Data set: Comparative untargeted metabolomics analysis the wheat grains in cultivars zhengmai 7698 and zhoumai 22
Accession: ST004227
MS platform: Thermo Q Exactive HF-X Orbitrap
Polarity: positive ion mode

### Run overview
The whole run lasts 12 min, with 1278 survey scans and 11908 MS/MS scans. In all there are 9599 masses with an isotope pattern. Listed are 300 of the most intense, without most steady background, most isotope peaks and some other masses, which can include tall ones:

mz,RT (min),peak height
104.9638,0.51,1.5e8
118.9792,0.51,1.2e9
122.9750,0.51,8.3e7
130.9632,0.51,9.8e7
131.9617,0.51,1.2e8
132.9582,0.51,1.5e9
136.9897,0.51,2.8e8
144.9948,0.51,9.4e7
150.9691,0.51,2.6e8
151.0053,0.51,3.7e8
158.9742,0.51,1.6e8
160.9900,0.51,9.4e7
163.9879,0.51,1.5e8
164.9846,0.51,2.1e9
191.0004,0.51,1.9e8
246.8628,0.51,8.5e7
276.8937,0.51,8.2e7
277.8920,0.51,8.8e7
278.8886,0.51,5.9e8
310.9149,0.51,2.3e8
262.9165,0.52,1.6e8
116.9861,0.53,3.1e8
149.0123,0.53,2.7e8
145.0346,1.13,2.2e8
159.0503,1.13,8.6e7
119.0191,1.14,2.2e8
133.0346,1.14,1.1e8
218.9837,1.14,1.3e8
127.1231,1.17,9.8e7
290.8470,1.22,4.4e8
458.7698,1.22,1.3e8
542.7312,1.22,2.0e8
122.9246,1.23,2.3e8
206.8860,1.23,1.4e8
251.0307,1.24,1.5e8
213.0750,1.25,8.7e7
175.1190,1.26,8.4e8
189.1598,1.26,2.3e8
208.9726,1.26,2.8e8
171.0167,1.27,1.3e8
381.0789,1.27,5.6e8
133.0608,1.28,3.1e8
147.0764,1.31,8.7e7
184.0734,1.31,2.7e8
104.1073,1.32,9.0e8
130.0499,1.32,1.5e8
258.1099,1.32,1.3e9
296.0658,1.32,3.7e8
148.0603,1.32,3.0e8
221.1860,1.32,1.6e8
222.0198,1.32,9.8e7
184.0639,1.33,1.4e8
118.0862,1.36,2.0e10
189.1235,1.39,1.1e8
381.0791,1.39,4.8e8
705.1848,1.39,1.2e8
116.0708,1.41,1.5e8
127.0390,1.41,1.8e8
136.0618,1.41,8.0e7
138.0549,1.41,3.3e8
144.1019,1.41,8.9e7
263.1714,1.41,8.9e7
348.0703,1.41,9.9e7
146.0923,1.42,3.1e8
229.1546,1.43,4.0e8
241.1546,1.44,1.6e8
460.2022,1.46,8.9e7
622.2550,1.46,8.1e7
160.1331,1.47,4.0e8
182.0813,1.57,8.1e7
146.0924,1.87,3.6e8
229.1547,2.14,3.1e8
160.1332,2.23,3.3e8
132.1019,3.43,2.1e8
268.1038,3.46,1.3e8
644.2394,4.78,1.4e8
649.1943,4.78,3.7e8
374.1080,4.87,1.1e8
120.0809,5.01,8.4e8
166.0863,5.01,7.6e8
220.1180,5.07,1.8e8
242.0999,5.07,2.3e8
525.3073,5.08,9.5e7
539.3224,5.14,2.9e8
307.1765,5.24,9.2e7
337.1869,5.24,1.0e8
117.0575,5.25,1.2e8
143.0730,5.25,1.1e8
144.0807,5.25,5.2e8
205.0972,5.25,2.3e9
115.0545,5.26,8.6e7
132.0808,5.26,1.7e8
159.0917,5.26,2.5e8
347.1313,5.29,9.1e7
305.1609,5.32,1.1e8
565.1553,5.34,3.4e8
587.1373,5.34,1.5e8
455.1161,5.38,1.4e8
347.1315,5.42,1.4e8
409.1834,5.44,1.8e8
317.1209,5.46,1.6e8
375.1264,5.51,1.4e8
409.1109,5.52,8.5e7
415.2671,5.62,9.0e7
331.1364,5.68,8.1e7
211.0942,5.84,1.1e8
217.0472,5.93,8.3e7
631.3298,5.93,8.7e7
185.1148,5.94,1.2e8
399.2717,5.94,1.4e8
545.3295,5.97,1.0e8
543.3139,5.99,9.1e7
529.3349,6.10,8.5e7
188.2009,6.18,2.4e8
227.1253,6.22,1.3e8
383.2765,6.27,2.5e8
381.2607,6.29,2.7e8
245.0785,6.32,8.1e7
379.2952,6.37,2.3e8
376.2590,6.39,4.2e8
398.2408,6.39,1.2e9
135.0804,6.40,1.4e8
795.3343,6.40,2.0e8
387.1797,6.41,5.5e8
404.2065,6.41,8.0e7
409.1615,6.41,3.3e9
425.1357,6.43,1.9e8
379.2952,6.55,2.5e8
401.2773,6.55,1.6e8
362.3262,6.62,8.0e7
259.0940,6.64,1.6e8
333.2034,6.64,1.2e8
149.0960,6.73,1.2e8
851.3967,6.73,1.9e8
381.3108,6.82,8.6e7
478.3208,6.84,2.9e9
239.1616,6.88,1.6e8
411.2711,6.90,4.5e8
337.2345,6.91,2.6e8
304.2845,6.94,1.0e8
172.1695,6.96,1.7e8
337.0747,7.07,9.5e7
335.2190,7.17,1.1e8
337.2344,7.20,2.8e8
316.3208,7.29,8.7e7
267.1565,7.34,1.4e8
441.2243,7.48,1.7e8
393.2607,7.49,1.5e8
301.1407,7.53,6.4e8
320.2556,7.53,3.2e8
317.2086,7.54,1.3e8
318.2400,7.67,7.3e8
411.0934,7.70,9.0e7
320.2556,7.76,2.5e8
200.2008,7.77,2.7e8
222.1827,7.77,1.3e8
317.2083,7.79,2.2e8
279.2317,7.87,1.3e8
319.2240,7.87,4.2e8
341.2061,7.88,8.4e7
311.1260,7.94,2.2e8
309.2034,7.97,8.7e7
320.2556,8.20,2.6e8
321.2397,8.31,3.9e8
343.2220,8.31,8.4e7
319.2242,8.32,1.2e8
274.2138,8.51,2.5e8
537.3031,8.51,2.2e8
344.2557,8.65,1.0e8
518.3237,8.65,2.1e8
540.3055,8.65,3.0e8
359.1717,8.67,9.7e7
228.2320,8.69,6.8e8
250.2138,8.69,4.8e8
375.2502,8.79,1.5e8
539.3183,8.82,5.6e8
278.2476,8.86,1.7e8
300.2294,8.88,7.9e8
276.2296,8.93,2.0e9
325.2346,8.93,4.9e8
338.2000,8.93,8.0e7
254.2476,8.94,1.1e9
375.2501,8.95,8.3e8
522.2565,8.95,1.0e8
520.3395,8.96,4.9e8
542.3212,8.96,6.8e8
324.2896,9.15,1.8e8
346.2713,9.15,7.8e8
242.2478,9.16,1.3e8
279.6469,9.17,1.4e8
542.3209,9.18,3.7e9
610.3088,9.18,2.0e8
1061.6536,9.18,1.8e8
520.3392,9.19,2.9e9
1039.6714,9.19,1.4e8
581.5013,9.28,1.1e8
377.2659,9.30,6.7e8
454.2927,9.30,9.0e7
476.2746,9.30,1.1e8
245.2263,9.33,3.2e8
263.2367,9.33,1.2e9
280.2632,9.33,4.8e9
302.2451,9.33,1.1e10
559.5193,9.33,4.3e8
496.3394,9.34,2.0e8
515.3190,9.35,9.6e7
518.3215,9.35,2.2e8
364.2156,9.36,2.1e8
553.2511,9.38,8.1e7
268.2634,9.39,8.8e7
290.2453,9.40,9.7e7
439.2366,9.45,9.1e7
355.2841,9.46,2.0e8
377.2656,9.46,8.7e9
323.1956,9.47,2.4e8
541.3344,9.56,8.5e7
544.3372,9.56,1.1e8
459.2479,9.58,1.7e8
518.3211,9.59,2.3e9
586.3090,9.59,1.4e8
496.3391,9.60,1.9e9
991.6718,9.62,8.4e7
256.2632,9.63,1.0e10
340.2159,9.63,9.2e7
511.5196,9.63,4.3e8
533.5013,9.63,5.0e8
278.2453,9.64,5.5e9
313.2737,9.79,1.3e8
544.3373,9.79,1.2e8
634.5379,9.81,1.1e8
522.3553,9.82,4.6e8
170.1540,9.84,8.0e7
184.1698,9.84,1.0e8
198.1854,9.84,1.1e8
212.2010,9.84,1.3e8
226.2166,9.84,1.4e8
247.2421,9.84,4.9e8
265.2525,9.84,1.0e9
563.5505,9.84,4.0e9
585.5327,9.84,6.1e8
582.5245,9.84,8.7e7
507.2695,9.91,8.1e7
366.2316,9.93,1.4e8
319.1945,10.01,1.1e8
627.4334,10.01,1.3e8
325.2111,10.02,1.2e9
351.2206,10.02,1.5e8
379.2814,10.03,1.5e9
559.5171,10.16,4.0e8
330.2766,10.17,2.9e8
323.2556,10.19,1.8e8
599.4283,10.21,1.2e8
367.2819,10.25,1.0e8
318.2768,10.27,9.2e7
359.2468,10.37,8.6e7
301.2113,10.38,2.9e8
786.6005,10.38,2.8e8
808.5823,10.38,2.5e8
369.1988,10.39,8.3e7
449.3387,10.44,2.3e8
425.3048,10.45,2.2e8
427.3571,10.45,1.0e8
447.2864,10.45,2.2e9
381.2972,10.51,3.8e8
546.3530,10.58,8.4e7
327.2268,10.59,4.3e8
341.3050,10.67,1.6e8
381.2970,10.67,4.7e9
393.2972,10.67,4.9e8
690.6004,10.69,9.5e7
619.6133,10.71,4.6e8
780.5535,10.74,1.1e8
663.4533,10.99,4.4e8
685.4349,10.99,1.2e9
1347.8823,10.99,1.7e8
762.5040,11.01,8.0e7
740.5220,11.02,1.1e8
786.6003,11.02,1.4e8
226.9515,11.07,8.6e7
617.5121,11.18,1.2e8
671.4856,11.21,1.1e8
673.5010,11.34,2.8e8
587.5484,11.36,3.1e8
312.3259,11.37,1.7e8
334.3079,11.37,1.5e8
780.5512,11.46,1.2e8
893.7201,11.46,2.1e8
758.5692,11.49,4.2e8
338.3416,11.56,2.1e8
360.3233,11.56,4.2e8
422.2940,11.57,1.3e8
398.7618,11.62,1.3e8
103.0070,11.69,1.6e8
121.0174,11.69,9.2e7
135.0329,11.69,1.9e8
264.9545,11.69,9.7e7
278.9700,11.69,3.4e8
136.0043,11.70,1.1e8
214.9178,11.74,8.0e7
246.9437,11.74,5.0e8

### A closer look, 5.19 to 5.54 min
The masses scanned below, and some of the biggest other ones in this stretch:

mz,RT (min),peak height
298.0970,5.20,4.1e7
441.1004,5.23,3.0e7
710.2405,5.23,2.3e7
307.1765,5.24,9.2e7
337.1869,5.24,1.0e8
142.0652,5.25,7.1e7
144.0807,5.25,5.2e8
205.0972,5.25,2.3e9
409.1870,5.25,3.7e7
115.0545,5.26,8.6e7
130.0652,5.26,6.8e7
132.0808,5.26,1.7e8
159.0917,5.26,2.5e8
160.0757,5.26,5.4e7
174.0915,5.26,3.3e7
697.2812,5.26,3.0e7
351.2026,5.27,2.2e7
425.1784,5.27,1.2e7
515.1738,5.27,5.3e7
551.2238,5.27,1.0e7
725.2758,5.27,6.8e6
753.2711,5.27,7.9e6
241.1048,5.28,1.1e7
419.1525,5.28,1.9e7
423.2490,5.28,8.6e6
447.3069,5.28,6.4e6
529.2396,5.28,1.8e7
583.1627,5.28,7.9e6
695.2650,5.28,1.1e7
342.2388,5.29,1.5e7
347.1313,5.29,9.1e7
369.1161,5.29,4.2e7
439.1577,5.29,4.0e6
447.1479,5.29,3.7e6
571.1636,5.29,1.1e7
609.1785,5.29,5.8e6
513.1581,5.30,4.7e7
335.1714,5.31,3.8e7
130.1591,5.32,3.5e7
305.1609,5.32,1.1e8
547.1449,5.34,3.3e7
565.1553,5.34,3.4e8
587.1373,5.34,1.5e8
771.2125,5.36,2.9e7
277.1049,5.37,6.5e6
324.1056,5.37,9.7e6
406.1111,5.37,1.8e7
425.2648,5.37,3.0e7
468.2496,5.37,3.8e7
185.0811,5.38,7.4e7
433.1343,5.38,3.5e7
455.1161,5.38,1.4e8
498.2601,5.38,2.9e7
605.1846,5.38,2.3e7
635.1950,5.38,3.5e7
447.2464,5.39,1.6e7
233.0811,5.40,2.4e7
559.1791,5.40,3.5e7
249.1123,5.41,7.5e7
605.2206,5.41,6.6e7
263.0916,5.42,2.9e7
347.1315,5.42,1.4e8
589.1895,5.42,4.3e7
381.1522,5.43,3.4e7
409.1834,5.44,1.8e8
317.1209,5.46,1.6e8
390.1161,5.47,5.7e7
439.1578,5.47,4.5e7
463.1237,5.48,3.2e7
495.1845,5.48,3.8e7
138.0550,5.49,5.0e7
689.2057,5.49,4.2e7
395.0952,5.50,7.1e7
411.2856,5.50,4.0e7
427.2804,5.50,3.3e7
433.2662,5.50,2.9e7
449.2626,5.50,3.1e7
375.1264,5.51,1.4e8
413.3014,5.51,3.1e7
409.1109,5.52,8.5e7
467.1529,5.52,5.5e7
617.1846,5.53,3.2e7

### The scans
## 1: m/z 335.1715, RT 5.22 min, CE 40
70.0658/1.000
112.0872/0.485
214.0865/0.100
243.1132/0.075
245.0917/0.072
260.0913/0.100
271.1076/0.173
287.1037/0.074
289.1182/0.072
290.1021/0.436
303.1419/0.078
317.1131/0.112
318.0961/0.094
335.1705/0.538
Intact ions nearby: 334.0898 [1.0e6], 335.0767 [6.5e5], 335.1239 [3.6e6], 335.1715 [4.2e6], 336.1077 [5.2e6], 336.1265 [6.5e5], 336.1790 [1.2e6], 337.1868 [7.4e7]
Candidate ion formulas, none certain: C16H23N4O4+ 0.46. By mass alone: 112.0872 C5H10N3+, 70.0658 C4H8N+. Commonly read as 70.0658 (proline immonium), though other structures fit. The spectrum may be mixed.

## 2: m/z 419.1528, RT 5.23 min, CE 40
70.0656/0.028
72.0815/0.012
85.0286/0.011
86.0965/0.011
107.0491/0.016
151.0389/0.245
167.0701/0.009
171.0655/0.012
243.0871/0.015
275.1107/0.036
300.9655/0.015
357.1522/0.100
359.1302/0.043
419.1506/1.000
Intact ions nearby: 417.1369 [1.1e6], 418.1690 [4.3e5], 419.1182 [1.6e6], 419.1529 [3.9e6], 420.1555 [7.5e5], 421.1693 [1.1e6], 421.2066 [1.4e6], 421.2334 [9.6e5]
By mass alone: 107.0491 C7H7O+, 70.0656 C4H8N+.

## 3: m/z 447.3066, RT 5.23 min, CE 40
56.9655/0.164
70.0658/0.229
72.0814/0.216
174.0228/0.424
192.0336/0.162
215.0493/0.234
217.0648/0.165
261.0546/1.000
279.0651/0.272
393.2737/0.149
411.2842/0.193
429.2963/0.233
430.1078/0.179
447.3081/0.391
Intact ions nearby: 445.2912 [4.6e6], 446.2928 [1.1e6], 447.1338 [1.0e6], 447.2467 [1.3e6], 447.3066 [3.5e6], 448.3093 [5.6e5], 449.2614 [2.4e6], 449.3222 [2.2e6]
Mass differences fit H2O to 429.2963. By mass alone: 72.0814 C4H10N+, 70.0658 C4H8N+. Commonly read as 70.0658 (proline immonium), though other structures fit.

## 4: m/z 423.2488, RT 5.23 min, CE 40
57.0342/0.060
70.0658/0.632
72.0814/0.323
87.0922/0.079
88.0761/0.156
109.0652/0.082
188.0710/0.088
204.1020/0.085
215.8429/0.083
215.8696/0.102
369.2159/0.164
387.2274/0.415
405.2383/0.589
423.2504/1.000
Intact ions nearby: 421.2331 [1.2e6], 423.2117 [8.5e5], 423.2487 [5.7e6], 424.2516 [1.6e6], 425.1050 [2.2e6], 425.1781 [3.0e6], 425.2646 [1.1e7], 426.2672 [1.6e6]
Ion formula probably C22H35N2O6+. (p = 0.63).
Peak assignments: 423.2504 = precursor; 405.2383 = C22H33N2O5+ (H2O lost); 369.2159 = C19H31NO6+•; 204.1020 = C12H14NO2+; 188.0710 = C11H10NO2+; 109.0652 = C7H9O+; 88.0761 = C4H10NO+; 87.0922 = C4H11N2+; 72.0814 = C4H10N+; 70.0658 = C4H8N+; 57.0342 = C3H5O+

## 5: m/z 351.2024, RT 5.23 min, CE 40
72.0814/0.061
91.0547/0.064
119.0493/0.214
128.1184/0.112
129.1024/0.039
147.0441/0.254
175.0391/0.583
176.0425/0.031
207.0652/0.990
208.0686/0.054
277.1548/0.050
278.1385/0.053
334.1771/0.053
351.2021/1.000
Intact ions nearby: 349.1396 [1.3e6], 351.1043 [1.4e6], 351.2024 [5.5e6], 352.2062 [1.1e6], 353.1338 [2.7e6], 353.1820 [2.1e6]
Ion C17H27N4O4+, likely [M+H]+ of C17H26N4O4; structure open. (p = 0.83). Class: Cinnamic acids and derivatives.
Candidates for C17H26N4O4 [M+H]+, with the chance of each: CNC(=N)NCCCCNC(=O)C=Cc1cc(OC)c(O)c(OC)c1 (in silico), p=11%; none of these, p=89%
Peak assignments: 351.2021 = precursor; 334.1771 = C17H24N3O4+ (NH3 lost); 277.1548 = C15H21N2O3+ (C2H6N2O lost); 207.0652 = C11H11O4+ (C6H16N4 lost); 175.0391 = C10H7O3+ (C7H20N4O lost); 147.0441 = C9H7O2+; 128.1184 = C6H14N3+; 119.0493 = C8H7O+; 91.0547 = C7H7+; 72.0814 = C4H10N+

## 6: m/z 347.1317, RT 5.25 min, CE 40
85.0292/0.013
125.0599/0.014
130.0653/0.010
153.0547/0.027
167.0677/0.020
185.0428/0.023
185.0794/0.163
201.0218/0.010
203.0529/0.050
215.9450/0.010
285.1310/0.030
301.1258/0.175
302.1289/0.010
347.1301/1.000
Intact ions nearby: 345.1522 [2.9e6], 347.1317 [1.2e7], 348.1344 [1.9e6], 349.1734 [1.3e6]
Mass differences fit C6H10O5 to 185.0794, C6H12O6 to 167.0677. By mass alone: 153.0547 C8H9O3+, 130.0653 C9H8N+, 125.0599 C7H9O2+, 85.0292 C4H5O2+.

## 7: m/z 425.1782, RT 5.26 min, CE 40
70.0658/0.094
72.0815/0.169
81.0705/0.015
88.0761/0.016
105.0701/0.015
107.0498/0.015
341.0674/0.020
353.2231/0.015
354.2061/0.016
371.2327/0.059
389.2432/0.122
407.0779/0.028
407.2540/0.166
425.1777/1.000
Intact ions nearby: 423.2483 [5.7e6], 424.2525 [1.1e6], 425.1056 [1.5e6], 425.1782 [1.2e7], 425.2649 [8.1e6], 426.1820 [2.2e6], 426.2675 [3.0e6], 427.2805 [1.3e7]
By mass alone: 107.0498 C7H7O+, 105.0701 C8H9+, 88.0761 C4H10NO+, 81.0705 C6H9+, 72.0815 C4H10N+, 70.0658 C4H8N+. Commonly read as 70.0658 (proline immonium), though other structures fit.

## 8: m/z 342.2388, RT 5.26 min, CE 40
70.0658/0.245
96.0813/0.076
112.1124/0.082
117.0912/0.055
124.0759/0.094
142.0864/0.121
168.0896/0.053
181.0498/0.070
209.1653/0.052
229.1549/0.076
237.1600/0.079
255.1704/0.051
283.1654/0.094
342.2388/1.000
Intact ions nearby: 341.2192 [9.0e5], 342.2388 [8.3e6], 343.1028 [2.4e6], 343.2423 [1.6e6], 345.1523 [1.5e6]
Ion formula probably C17H32N3O4+. (p = 0.77).
Peak assignments: 342.2388 = precursor; 283.1654 = C14H23N2O4+ (C3H9N lost); 255.1704 = C13H23N2O3+ (C4H9NO lost); 237.1600 = C13H21N2O2+ (C4H11NO2 lost); 229.1549 = C11H21N2O3+ (C6H11NO lost); 209.1653 = C12H21N2O+ (C5H11NO3 lost); 181.0498 = C9H9O4+; 168.0896 = C8H12N2O2+•; 142.0864 = C7H12NO2+; 124.0759 = C7H10NO+; 117.0912 = C6H13O2+; 112.1124 = C7H14N+; 96.0813 = C6H10N+; 70.0658 = C4H8N+

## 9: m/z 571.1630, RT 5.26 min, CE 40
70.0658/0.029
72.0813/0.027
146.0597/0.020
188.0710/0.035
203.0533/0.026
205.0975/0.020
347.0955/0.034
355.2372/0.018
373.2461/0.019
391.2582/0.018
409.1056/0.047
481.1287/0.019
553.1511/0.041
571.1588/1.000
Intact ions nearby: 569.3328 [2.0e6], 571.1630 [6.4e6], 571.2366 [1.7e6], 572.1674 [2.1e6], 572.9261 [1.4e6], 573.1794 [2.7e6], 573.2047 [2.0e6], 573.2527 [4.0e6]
By mass alone: 72.0813 C4H10N+, 70.0658 C4H8N+. Commonly read as 70.0658 (proline immonium), though other structures fit.

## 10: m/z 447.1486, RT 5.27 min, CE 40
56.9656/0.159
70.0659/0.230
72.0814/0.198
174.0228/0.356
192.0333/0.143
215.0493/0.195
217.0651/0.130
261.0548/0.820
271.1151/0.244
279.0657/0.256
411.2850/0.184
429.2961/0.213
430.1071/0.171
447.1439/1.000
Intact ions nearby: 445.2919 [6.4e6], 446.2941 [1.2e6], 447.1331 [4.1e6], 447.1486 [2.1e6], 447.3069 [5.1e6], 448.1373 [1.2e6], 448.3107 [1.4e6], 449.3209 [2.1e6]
Candidate ion formulas, none certain: C24H23N4O3S+ 0.15. By mass alone: 72.0814 C4H10N+, 70.0659 C4H8N+. Commonly read as 70.0659 (proline immonium), though other structures fit. The spectrum may be mixed.

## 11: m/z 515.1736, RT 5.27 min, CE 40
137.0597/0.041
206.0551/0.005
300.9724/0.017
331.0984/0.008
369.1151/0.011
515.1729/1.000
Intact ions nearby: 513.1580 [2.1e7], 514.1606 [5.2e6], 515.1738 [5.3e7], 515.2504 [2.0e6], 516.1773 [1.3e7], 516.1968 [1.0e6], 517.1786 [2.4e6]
Ion formula probably C21H32NaO13+. (p = 0.82).
Candidates for C21H32O13 [M+Na]+, with the chance of each: COc1cc(OC2OC(COC3OC(C)C(O)C(O)C3O)C(O)C(O)C2O)cc(OC)c1OC, p=5%; COc1cc(OC2OC(CO)C(O)C(O)C2OC2OC(C)C(O)C(O)C2O)cc(OC)c1OC, p=5%; COc1cc(COC2OC(C)C(O)C(O)C2O)cc(OC)c1OC1OC(CO)C(O)C(O)C1O, p=5%; none of these, p=85%
Peak assignments: 515.1729 = precursor; 206.0551 = C9H11NaO4+•; 137.0597 = C8H9O2+

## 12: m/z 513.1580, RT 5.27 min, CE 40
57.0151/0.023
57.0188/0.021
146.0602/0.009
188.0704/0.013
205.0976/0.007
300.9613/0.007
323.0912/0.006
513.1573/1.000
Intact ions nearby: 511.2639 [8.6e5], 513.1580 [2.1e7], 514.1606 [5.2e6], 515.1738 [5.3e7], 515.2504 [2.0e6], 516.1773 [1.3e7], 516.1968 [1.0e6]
Ion formula probably C21H30NaO13+. This ion alone may not settle the call.

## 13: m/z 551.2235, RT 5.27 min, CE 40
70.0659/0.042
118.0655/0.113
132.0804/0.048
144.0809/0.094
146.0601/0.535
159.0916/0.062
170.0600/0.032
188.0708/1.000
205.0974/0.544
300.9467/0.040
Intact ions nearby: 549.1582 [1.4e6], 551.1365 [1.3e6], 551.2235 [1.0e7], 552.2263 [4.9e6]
By mass alone: 159.0916 C10H11N2+, 146.0601 C9H8NO+, 144.0809 C10H10N+, 118.0655 C8H8N+.

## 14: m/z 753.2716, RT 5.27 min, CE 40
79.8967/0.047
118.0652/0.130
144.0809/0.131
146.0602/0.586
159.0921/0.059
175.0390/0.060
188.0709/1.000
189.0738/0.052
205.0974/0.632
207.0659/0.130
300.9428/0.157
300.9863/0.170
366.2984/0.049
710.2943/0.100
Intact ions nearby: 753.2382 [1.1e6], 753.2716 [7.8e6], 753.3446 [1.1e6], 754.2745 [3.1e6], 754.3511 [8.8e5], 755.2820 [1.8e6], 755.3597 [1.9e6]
Candidate ion formulas, none certain: C34H45N2O17+ 0.70. If C34H45N2O17+: assigned product ions: 300.9428 C4HN2O14+, 207.0659 C11H11O4+, 205.0974 C11H13N2O2+, 188.0709 C11H10NO2+, 175.0390 C10H7O3+, 159.0921 C10H11N2+, 146.0602 C9H8NO+, 144.0809 C10H10N+, 118.0652 C8H8N+.

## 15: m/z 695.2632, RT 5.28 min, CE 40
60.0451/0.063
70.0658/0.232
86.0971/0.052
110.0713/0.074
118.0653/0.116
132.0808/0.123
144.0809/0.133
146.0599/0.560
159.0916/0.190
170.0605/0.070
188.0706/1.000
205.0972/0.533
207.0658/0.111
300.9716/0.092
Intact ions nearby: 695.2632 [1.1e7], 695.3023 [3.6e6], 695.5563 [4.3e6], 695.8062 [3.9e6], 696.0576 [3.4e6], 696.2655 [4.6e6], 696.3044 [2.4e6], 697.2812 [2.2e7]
Candidate ion formulas, none certain: C27H43N4O17+ 0.16. By mass alone: 159.0916 C10H11N2+, 144.0809 C10H10N+, 132.0808 C9H10N+, 118.0653 C8H8N+, 110.0713 C5H8N3+, 86.0971 C5H12N+, 70.0658 C4H8N+, 60.0451 C2H6NO+. Commonly read as 159.0916 (tryptophan immonium), 70.0658 (proline immonium), though other structures fit. The spectrum may be mixed.

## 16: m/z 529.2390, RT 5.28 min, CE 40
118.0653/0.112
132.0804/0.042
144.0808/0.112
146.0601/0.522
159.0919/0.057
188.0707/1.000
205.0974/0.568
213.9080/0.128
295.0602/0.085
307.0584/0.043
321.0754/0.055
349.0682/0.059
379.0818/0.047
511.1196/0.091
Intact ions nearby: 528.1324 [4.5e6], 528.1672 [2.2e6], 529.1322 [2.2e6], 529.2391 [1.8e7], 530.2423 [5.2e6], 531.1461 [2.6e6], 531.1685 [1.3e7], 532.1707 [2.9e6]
By mass alone: 159.0919 C10H11N2+, 146.0601 C9H8NO+, 144.0808 C10H10N+, 118.0653 C8H8N+.

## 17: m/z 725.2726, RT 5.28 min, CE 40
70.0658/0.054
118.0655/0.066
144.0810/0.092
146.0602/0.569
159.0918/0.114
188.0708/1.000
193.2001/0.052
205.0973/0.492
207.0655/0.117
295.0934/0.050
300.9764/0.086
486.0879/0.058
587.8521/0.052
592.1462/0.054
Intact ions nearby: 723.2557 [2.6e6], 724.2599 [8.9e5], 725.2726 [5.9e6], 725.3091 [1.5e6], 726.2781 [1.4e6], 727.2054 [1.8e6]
Candidate ion formulas, none certain: C28H45N4O18+ 0.14. By mass alone: 159.0918 C10H11N2+, 144.0810 C10H10N+, 118.0655 C8H8N+, 70.0658 C4H8N+.

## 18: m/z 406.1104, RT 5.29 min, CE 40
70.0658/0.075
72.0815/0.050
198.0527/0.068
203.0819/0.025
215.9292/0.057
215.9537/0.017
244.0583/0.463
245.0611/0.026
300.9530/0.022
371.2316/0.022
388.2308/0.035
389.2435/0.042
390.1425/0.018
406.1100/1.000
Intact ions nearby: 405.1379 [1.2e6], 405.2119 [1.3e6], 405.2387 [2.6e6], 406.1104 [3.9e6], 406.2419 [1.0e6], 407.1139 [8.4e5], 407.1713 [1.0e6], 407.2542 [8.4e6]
Ion C17H21NNaO9+, likely [M+Na]+ of C17H21NO9; structure open. A better scan would help confirm this. (p = 0.81).
Peak assignments: 406.1100 = precursor; 244.0583 = C11H11NNaO4+ (C6H10O5 lost); 198.0527 = C10H9NNaO2+; 72.0815 = C4H10N+; 70.0658 = C4H8N+

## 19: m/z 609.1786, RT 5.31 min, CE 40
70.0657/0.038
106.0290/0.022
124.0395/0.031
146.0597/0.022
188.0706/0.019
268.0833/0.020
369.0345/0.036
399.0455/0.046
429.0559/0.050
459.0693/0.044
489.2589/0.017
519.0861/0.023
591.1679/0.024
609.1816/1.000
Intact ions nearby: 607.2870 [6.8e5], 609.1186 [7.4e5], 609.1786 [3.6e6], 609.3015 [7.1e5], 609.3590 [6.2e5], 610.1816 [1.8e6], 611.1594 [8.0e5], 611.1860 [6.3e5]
By mass alone: 124.0395 C6H6NO2+, 70.0657 C4H8N+. Commonly read as 70.0657 (proline immonium), though other structures fit.

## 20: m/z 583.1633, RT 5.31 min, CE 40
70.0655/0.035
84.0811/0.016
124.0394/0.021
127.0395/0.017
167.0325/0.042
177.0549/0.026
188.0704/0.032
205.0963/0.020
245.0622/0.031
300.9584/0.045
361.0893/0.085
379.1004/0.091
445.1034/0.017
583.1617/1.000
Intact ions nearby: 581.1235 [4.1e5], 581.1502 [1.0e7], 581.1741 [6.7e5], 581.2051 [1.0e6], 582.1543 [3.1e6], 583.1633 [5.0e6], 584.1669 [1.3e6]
By mass alone: 127.0395 C6H7O3+, 124.0394 C6H6NO2+, 84.0811 C5H10N+, 70.0655 C4H8N+. Commonly read as 84.0811 (lysine or pipecolate immonium), 70.0655 (proline immonium), though other structures fit.

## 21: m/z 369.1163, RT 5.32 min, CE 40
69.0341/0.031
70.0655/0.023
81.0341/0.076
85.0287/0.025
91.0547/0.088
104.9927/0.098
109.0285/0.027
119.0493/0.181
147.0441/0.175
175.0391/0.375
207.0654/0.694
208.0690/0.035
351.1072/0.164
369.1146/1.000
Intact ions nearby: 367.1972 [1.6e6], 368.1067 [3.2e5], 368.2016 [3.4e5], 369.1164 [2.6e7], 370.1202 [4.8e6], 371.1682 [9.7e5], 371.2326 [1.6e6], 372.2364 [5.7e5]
Mass differences fit H2O to 351.1072. By mass alone: 91.0547 C7H7+, 81.0341 C5H5O+.

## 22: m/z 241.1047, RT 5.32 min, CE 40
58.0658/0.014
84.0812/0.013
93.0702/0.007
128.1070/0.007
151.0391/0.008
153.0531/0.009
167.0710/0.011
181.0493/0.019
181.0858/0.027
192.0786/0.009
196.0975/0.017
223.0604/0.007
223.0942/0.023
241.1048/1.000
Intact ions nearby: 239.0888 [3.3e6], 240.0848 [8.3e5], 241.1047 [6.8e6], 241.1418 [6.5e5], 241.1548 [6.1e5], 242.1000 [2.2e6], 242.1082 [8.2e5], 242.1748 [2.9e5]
Mass differences fit H2O to 223.0942. By mass alone: 167.0710 C9H11O3+, 84.0812 C5H10N+, 58.0658 C3H8N+. Commonly read as 84.0812 (lysine or pipecolate immonium), though other structures fit.

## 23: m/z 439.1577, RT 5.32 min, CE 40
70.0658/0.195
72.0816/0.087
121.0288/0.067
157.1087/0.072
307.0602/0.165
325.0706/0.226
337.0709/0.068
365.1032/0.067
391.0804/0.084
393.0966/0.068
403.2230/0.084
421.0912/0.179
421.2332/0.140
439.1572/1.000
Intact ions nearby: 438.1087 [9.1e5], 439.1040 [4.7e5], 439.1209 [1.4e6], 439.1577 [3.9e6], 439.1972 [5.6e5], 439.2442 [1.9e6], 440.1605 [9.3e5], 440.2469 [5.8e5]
By mass alone: 157.1087 C6H13N4O+, 70.0658 C4H8N+. Commonly read as 70.0658 (proline immonium), though other structures fit. The spectrum may be mixed.

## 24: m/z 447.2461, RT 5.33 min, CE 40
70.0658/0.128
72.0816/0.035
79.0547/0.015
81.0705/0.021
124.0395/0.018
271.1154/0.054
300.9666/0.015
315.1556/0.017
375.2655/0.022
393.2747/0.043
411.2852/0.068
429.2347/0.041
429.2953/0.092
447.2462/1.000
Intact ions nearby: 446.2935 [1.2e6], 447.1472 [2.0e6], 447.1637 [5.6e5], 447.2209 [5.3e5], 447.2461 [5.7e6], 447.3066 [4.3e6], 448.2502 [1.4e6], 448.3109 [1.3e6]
Ion C22H36N2NaO6+, likely [M+Na]+ of C22H36N2O6; structure open. This ion alone may not settle the call. (p = 0.85) The spectrum may be mixed.
Peak assignments: 447.2462 = precursor; 315.1556 = C14H23N2O6+ (C8H13Na lost); 271.1154 = C11H20NaO6+ (C11H16N2 lost); 124.0395 = C6H6NO2+; 81.0705 = C6H9+; 79.0547 = C6H7+; 72.0816 = C4H10N+; 70.0658 = C4H8N+

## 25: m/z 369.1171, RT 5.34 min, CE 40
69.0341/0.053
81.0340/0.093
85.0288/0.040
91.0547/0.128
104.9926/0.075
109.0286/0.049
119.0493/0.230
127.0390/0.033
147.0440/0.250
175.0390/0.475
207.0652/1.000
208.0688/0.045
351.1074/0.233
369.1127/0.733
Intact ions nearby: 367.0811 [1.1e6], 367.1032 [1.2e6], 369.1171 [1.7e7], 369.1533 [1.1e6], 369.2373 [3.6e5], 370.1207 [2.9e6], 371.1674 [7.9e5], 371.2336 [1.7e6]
Candidate ion formulas, none certain: C16H18N4NaO5+ 0.13. Mass differences fit H2O to 351.1074, C6H10O5 to 207.0652. By mass alone: 91.0547 C7H7+, 81.0340 C5H5O+, 69.0341 C4H5O+.

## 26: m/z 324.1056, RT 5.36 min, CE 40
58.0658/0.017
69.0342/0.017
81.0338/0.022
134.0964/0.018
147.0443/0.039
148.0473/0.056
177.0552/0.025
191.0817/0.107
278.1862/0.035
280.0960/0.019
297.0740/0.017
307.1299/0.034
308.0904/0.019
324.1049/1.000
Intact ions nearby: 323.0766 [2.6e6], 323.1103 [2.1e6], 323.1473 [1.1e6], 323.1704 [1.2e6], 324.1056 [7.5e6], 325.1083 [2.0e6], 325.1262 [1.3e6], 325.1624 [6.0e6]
By mass alone: 134.0964 C9H12N+, 81.0338 C5H5O+, 69.0342 C4H5O+, 58.0658 C3H8N+.

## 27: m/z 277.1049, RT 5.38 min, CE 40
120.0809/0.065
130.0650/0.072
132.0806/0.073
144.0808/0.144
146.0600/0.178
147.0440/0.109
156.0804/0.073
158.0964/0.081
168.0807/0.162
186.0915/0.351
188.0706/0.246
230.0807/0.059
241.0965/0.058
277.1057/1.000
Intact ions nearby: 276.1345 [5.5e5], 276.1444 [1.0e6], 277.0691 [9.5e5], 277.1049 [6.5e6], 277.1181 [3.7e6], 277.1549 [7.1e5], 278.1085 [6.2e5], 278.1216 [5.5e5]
By mass alone: 158.0964 C11H12N+, 144.0808 C10H10N+, 132.0806 C9H10N+, 130.0650 C9H8N+, 120.0809 C8H10N+. Commonly read as 130.0650 (indole methylene), 120.0809 (phenylalanine immonium), though other structures fit.

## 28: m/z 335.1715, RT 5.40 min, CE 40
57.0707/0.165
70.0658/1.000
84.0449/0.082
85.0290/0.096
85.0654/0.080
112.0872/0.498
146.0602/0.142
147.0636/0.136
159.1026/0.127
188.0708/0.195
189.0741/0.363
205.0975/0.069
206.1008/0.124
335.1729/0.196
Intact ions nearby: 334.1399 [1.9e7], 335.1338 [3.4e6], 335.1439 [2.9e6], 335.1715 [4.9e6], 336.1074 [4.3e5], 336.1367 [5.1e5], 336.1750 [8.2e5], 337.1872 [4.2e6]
By mass alone: 112.0872 C5H10N3+, 85.0654 C5H9O+, 85.0290 C4H5O2+, 84.0449 C4H6NO+, 70.0658 C4H8N+. Commonly read as 70.0658 (proline immonium), though other structures fit. The spectrum may be mixed.

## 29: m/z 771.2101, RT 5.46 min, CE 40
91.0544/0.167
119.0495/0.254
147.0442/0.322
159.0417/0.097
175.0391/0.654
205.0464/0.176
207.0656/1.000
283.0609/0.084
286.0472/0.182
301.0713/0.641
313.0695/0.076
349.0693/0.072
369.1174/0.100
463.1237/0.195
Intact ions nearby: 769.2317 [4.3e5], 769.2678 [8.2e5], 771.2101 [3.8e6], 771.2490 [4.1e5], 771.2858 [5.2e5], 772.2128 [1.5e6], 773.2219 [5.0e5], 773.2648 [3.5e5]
The ion is C37H39O18+. A better scan would help confirm this. (p = 0.93).
Peak assignments: 463.1237 = C22H23O11+; 301.0713 = C16H13O6+; 286.0472 = C15H10O6+•; 283.0609 = C16H11O5+; 207.0656 = C11H11O4+; 175.0391 = C10H7O3+; 147.0442 = C9H7O2+; 119.0495 = C8H7O+; 91.0544 = C7H7+

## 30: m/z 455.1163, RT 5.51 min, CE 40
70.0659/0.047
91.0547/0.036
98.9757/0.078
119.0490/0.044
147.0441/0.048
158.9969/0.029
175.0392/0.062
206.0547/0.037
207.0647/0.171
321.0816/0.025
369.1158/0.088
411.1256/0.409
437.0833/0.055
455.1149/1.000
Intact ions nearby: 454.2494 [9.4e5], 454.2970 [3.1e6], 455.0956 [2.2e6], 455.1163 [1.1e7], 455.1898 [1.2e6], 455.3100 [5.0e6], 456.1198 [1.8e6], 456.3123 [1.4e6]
By mass alone: 91.0547 C7H7+, 70.0659 C4H8N+. The spectrum may be mixed.

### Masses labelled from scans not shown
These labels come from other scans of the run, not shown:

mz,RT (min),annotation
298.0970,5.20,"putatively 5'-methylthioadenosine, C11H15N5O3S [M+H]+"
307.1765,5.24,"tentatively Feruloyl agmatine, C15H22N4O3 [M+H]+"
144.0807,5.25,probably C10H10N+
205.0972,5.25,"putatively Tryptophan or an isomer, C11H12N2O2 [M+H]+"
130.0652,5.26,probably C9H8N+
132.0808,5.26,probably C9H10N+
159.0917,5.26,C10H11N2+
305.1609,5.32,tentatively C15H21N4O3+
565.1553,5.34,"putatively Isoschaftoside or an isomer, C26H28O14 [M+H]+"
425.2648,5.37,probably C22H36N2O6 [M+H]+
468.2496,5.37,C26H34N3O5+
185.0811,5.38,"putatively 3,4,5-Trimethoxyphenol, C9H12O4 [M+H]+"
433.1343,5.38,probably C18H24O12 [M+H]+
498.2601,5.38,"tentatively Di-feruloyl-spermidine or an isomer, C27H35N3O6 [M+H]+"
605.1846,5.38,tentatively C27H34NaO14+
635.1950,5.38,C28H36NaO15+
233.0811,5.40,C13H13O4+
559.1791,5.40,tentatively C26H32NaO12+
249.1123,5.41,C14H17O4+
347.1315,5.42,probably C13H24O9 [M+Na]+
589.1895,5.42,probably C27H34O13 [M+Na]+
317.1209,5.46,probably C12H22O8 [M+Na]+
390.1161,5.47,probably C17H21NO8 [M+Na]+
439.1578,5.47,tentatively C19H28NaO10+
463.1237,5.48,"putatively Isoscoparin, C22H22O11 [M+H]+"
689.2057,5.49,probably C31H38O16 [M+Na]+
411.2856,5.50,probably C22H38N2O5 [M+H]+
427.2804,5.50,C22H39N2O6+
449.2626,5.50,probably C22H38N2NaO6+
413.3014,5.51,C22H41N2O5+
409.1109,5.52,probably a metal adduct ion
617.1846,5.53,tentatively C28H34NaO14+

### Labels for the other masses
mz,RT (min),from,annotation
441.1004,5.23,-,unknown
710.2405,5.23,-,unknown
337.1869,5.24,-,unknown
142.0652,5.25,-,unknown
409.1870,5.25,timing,probably [2M+H]+ of the molecule that gives 205.0972 (putatively Tryptophan or an isomer)
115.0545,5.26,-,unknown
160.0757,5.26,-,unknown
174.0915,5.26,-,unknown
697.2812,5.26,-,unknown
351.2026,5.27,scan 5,probably C17H26N4O4 [M+H]+
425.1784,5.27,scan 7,unknown
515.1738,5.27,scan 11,tentatively C21H32NaO13+
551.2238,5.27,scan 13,unknown
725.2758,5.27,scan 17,unknown
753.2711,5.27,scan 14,unknown
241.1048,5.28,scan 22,unknown
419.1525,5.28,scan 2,unknown
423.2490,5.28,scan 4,tentatively C22H35N2O6+
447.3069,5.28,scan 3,unknown
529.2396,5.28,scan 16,unknown
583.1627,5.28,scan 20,unknown
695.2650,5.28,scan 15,unknown
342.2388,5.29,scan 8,tentatively C17H32N3O4+
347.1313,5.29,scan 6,unknown
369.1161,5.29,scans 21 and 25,unknown
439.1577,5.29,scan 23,unknown
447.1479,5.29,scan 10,unknown
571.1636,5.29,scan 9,unknown
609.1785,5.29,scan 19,unknown
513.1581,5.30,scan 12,tentatively C21H30NaO13+
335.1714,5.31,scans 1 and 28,unknown
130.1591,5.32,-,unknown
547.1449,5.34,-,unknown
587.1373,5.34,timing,probably [M+Na]+ of the molecule that gives 565.1553 (putatively Isoschaftoside or an isomer)
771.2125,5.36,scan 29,probably C37H39O18+
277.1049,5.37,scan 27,unknown
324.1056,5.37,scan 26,unknown
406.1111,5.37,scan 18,probably C17H21NO9 [M+Na]+
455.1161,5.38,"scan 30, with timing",probably [M+Na]+ of the molecule that gives 433.1343 (C18H24O12)
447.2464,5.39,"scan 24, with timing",probably [M+Na]+ of the molecule that gives 425.2648 (C22H36N2O6)
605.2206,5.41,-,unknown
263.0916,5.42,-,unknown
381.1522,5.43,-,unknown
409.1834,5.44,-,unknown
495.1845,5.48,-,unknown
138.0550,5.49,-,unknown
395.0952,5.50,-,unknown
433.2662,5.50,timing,probably [M+Na]+ of the molecule that gives 411.2856 (C22H38N2O5)
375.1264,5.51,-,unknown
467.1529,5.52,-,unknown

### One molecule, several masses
- At 5.25 min, 2 masses probably come from one molecule, putatively Tryptophan or an isomer (C11H12N2O2): 205.0972 [M+H]+ and 409.1870 [2M+H]+.
- At 5.34 min, 2 masses probably come from one molecule, putatively Isoschaftoside or an isomer (C26H28O14): 565.1553 [M+H]+ and 587.1373 [M+Na]+.
- At 5.37 min, 2 masses probably come from one molecule, C22H36N2O6: 425.2648 [M+H]+ and 447.2464 [M+Na]+.
- At 5.38 min, 2 masses probably come from one molecule, C18H24O12: 433.1343 [M+H]+ and 455.1161 [M+Na]+.
- At 5.50 min, 2 masses probably come from one molecule, C22H38N2O5: 411.2856 [M+H]+ and 433.2662 [M+Na]+.